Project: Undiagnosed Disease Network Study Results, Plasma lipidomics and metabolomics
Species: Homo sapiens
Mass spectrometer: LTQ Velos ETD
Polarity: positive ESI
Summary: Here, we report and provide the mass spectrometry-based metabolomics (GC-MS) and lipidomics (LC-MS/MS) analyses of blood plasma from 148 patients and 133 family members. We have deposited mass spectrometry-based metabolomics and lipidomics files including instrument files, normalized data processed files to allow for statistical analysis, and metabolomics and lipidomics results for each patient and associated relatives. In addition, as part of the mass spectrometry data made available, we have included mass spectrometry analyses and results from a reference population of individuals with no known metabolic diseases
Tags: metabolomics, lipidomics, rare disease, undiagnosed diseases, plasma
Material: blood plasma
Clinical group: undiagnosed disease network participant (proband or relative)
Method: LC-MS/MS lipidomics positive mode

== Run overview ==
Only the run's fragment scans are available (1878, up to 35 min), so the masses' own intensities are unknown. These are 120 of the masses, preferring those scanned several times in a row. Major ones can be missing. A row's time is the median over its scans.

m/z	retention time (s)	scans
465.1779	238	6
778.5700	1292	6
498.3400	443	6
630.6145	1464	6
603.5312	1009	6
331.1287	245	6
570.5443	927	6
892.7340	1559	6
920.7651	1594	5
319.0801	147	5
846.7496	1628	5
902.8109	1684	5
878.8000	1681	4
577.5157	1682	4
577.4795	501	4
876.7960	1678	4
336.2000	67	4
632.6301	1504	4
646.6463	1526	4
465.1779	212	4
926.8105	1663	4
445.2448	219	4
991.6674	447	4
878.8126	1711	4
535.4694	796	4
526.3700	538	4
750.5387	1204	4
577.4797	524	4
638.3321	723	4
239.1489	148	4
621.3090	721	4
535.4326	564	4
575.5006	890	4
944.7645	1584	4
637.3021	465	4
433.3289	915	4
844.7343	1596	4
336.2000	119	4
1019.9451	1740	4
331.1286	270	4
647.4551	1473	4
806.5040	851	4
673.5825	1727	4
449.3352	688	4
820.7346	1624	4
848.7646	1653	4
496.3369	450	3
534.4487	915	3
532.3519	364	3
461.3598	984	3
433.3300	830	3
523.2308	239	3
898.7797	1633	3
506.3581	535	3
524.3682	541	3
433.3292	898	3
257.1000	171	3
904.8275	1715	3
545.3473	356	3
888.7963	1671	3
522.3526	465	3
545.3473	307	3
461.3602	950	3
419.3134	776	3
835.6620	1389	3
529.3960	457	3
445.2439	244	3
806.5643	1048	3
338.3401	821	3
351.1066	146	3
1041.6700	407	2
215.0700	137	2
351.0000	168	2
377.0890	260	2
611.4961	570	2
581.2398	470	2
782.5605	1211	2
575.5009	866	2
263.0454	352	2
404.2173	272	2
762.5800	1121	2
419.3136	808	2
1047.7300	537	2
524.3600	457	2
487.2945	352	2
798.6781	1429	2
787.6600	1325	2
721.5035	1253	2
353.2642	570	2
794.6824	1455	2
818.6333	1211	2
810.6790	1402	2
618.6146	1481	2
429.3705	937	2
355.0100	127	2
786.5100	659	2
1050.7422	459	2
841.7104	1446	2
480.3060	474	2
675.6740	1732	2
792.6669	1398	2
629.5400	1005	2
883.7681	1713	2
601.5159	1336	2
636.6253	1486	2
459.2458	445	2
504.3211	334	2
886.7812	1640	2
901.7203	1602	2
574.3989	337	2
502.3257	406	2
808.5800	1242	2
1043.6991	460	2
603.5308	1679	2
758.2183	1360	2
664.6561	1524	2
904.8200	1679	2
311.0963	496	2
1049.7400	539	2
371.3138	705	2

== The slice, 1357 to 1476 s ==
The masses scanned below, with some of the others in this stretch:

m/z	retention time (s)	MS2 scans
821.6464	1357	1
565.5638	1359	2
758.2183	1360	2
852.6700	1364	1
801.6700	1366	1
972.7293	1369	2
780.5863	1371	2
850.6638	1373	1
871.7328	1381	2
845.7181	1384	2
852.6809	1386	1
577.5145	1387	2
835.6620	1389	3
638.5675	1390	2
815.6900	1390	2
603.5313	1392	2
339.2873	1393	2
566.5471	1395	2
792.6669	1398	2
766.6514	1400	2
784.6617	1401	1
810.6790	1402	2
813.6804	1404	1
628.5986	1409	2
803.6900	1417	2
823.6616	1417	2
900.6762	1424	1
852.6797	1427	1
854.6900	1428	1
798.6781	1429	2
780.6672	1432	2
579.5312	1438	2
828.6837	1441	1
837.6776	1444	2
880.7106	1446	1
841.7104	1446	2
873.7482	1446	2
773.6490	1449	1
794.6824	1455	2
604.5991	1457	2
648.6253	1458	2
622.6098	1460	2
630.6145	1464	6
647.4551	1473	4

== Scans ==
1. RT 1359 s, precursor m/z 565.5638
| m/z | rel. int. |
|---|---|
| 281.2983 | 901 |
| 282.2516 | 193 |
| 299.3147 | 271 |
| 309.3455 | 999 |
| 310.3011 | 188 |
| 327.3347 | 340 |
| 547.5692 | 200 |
Best ion formula, uncertain: C36H73N2O2+. Much of the strong signal is not assigned to this ion.

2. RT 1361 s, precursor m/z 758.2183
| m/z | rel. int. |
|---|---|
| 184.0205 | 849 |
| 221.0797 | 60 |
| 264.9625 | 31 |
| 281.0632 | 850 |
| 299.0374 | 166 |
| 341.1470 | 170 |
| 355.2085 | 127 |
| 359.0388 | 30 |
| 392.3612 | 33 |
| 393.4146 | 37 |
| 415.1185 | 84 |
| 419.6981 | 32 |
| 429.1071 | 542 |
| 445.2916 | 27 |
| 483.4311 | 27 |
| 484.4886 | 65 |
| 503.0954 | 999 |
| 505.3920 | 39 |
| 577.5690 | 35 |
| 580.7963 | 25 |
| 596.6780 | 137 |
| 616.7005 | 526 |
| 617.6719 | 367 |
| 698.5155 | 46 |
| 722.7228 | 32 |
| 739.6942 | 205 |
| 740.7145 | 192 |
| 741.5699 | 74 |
Reads as siloxane background ion. A better scan would help confirm this.

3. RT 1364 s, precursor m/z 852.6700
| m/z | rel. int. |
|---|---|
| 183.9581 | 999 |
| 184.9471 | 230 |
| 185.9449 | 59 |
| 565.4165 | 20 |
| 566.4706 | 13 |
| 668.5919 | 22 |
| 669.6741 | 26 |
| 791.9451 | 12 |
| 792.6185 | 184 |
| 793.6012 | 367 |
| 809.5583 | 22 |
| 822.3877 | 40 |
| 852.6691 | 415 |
Best ion formula, uncertain: C50H93NO7P+. What was isolated is the M+2 isotope of that ion.

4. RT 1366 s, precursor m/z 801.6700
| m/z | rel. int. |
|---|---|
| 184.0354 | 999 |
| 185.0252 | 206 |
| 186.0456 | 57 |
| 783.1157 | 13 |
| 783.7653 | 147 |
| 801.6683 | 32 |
Best ion formula, uncertain: C46H92N2O6P+. What was isolated is the M+2 isotope of that ion.

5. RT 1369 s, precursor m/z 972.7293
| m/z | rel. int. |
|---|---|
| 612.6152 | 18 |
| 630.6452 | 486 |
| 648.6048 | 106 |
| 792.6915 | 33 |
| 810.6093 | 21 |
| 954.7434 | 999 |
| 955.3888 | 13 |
Ion formula C54H102NO13+; adduct and structure open. A better scan would help confirm this. Much of the strong signal is not assigned to this ion.

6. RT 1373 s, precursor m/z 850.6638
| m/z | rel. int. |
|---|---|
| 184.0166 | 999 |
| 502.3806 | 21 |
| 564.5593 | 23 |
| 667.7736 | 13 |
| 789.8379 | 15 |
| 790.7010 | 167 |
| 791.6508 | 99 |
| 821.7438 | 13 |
Best ion formula, uncertain: C50H93NO7P+. A better scan would help confirm this.

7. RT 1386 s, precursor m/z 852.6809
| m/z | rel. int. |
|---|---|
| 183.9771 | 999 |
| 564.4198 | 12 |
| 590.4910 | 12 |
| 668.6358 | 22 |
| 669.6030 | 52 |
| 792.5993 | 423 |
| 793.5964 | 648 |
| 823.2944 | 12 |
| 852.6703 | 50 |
Best ion formula, uncertain: C50H95NO7P+. A better scan would help confirm this.
Fragment ions: 792.5993: C47H85O7P+•

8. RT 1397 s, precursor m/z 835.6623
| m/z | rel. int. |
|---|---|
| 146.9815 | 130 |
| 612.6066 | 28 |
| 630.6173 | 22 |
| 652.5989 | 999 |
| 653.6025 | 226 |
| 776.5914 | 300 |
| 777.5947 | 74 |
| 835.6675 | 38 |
C47H93N2NaO6P+; most likely C47H93N2O6P as [M+Na]+. No structure assigned.
Fragment ions: 835.6675: C47H93N2NaO6P+ precursor | 776.5914: C44H84NNaO6P+ | 146.9815: C2H5NaO4P+

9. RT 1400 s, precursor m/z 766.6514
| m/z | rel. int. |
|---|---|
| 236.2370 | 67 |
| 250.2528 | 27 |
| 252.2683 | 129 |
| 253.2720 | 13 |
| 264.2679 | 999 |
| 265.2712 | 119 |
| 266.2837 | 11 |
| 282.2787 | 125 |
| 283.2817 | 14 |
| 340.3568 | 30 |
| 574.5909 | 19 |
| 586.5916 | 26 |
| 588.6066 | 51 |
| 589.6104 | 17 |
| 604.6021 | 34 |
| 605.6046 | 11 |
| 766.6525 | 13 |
C46H88NO7+; most likely C46H89NO8 as [M+H-H2O]+. No structure assigned. Class: Sphingolipids.
Fragment ions: 766.6525: C46H88NO7+ precursor | 588.6066: C40H78NO+ | 282.2787: C18H36NO+ | 264.2679: C18H34N+ | 252.2683: C17H34N+ | 236.2370: C16H30N+

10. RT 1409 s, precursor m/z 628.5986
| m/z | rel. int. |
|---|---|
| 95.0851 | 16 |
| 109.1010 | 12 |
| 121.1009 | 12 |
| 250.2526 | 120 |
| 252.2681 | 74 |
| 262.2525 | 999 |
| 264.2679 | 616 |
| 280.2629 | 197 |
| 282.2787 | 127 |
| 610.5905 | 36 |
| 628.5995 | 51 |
[M+H-H2O]+ of Cer 42:3;O2, C42H79NO3 (rule-based lipid annotation).
Fragment ions: 628.5995: C42H78NO2+ precursor | 282.2787: C18H36NO+ | 280.2629: C18H34NO+ | 264.2679: C18H34N+ | 262.2525: C18H32N+ | 252.2681: C17H34N+ | 250.2526: C17H32N+

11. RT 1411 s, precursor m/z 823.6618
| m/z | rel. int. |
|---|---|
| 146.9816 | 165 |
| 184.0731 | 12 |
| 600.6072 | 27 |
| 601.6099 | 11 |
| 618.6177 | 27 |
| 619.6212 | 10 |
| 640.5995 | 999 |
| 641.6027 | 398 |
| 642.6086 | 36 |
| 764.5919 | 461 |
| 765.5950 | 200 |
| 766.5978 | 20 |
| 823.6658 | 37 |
C46H93N2NaO6P+; most likely C46H93N2O6P as [M+Na]+. No structure assigned. Class: Sphingolipids.
Fragment ions: 823.6658: C46H93N2NaO6P+ precursor | 764.5919: C43H84NNaO6P+ | 146.9816: C2H5NaO4P+

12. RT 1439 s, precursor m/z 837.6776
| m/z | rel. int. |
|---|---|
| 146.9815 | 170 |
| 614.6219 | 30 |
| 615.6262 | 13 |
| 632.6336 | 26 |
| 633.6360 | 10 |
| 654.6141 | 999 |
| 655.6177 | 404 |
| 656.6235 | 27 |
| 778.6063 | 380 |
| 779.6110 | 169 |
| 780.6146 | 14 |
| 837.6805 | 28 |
C47H95N2NaO6P+; most likely C47H95N2O6P as [M+Na]+. No structure assigned.
Fragment ions: 837.6805: C47H95N2NaO6P+ precursor | 778.6063: C44H86NNaO6P+ | 146.9815: C2H5NaO4P+

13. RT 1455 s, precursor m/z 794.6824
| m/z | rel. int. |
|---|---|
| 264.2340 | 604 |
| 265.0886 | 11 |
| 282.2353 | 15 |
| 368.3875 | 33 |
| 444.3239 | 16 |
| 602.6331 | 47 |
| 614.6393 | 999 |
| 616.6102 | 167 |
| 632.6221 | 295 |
Ion formula C48H92NO7+; adduct and structure open. A better scan would help confirm this.

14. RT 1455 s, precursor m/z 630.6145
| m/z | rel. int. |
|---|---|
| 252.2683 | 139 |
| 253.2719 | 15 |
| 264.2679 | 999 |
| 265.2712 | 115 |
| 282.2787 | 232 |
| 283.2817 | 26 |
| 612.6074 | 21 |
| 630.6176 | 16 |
Ion formula C42H80NO2+; adduct and structure open.
Fragment ions: 630.6176: C42H80NO2+ precursor | 282.2787: C18H36NO+ | 264.2679: C18H34N+ | 252.2683: C17H34N+

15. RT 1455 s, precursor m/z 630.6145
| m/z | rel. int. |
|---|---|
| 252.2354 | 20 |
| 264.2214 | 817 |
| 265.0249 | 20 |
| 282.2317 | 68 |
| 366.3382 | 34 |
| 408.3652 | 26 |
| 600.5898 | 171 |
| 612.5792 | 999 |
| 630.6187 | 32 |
Ion formula C42H80NO2+; adduct and structure open. A better scan would help confirm this.

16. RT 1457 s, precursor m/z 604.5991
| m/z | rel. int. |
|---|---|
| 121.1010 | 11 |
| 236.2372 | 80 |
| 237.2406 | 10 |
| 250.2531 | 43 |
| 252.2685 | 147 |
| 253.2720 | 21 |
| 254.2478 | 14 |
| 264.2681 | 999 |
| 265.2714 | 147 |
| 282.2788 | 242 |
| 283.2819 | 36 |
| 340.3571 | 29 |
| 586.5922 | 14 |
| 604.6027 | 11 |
Cer 18:1;O2/22:0, C40H79NO3, [M+H-H2O]+; ceramide by its class-specific fragments.
Fragment ions: 604.6027: C40H78NO2+ precursor | 282.2788: C18H36NO+ | 264.2681: C18H34N+ | 252.2685: C17H34N+ | 250.2531: C17H32N+ | 236.2372: C16H30N+

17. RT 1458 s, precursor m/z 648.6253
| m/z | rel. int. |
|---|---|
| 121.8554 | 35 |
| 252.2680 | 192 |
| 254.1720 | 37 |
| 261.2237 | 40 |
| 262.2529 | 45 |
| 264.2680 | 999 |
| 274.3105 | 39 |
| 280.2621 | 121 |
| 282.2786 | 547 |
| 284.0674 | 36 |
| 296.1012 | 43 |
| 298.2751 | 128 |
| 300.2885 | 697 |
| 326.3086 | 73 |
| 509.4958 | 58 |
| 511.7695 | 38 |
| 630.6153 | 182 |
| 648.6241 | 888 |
Fragments are those of a ceramide. Mass fits Cer 18:1;O2/24:1, C42H81NO3, as [M+H]+.
Fragment ions: 648.6241: C42H82NO3+ precursor | 630.6153: C42H80NO2+ | 300.2885: C18H38NO2+ | 282.2786: C18H36NO+ | 280.2621: C18H34NO+ | 264.2680: C18H34N+ | 262.2529: C18H32N+ | 252.2680: C17H34N+

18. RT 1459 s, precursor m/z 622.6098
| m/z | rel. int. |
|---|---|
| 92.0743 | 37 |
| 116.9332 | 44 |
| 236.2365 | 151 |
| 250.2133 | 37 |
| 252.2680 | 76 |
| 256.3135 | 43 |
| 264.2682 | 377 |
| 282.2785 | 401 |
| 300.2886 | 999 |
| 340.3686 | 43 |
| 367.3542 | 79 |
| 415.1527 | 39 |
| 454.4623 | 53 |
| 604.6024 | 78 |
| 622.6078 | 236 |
Appears at about the same time as scan 16, and together they fit one molecule, C40H79NO3, as [M+H-H2O]+ there and [M+H]+ here. Lipid: Cer 40:1;O2 (C40H79NO3, [M+H]+).
Fragment ions: 622.6078: C40H80NO3+ precursor | 604.6024: C40H78NO2+ | 300.2886: C18H38NO2+ | 282.2785: C18H36NO+ | 264.2682: C18H34N+ | 252.2680: C17H34N+ | 236.2365: C16H30N+

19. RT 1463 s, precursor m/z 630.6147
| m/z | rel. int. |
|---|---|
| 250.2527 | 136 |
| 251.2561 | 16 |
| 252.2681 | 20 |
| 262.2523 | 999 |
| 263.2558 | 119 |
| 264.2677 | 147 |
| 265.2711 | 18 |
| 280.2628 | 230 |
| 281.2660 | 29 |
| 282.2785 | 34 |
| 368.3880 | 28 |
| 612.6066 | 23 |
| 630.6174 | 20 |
Ion formula C42H80NO2+; adduct and structure open.
Fragment ions: 630.6174: C42H80NO2+ precursor | 280.2628: C18H34NO+ | 264.2677: C18H34N+ | 262.2523: C18H32N+ | 250.2527: C17H32N+

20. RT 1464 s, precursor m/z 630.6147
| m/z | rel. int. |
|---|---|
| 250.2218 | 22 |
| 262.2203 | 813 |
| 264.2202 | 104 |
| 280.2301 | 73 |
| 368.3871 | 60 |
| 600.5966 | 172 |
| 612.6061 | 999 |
Best ion formula, uncertain: C42H80NO2+. A better scan would help confirm this.

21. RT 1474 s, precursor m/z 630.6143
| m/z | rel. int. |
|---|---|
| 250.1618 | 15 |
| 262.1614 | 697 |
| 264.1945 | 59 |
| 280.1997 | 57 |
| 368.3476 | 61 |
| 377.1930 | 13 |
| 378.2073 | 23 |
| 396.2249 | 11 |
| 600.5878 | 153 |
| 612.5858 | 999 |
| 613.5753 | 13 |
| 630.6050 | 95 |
Best ion formula, uncertain: C42H80NO2+. A better scan would help confirm this.

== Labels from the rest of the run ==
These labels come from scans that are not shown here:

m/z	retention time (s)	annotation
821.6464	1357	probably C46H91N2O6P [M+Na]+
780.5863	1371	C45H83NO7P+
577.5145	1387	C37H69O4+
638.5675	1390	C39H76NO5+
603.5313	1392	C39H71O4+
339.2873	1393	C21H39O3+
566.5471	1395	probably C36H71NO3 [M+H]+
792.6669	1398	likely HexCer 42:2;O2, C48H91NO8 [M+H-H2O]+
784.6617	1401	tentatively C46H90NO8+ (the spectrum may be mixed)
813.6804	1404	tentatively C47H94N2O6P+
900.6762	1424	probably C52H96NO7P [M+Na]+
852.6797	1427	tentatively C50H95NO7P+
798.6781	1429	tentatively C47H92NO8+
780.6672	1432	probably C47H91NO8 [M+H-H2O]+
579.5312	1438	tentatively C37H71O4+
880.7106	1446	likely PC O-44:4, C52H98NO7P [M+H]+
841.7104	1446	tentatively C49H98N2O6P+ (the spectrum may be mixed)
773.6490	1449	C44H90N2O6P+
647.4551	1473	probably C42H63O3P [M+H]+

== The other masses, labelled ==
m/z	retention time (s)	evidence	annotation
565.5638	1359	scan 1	tentatively C36H73N2O2+ (the spectrum may be mixed)
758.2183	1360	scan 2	probably a siloxane background ion
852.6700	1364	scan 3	perhaps an isotope peak of C50H93NO7P+
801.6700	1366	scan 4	perhaps an isotope peak of C46H92N2O6P+
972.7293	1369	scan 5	probably C54H102NO13+ (the spectrum may be mixed)
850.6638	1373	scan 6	tentatively C50H93NO7P+
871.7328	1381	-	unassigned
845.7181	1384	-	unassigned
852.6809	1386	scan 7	tentatively C50H95NO7P+
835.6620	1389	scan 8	probably C47H93N2O6P [M+Na]+
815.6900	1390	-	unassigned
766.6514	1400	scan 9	probably C46H89NO8 [M+H-H2O]+
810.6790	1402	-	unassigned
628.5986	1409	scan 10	Cer 42:3;O2, C42H79NO3 [M+H-H2O]+
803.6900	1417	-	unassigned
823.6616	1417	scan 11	probably C46H93N2O6P [M+Na]+
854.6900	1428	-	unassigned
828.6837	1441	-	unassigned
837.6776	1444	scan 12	probably C47H95N2O6P [M+Na]+
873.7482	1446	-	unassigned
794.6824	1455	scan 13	probably C48H92NO7+
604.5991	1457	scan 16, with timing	probably [M+H-H2O]+ of the molecule that gives 622.6098 (Cer 40:1;O2)
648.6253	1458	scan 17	Cer 18:1;O2/24:1, C42H81NO3 [M+H]+
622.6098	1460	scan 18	Cer 40:1;O2, C40H79NO3 [M+H]+
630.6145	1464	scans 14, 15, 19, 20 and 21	C42H80NO2+

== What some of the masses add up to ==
- At 1460 s, 2 masses probably come from one molecule, Cer 40:1;O2 (C40H79NO3): 622.6098 [M+H]+ and 604.5991 [M+H-H2O]+.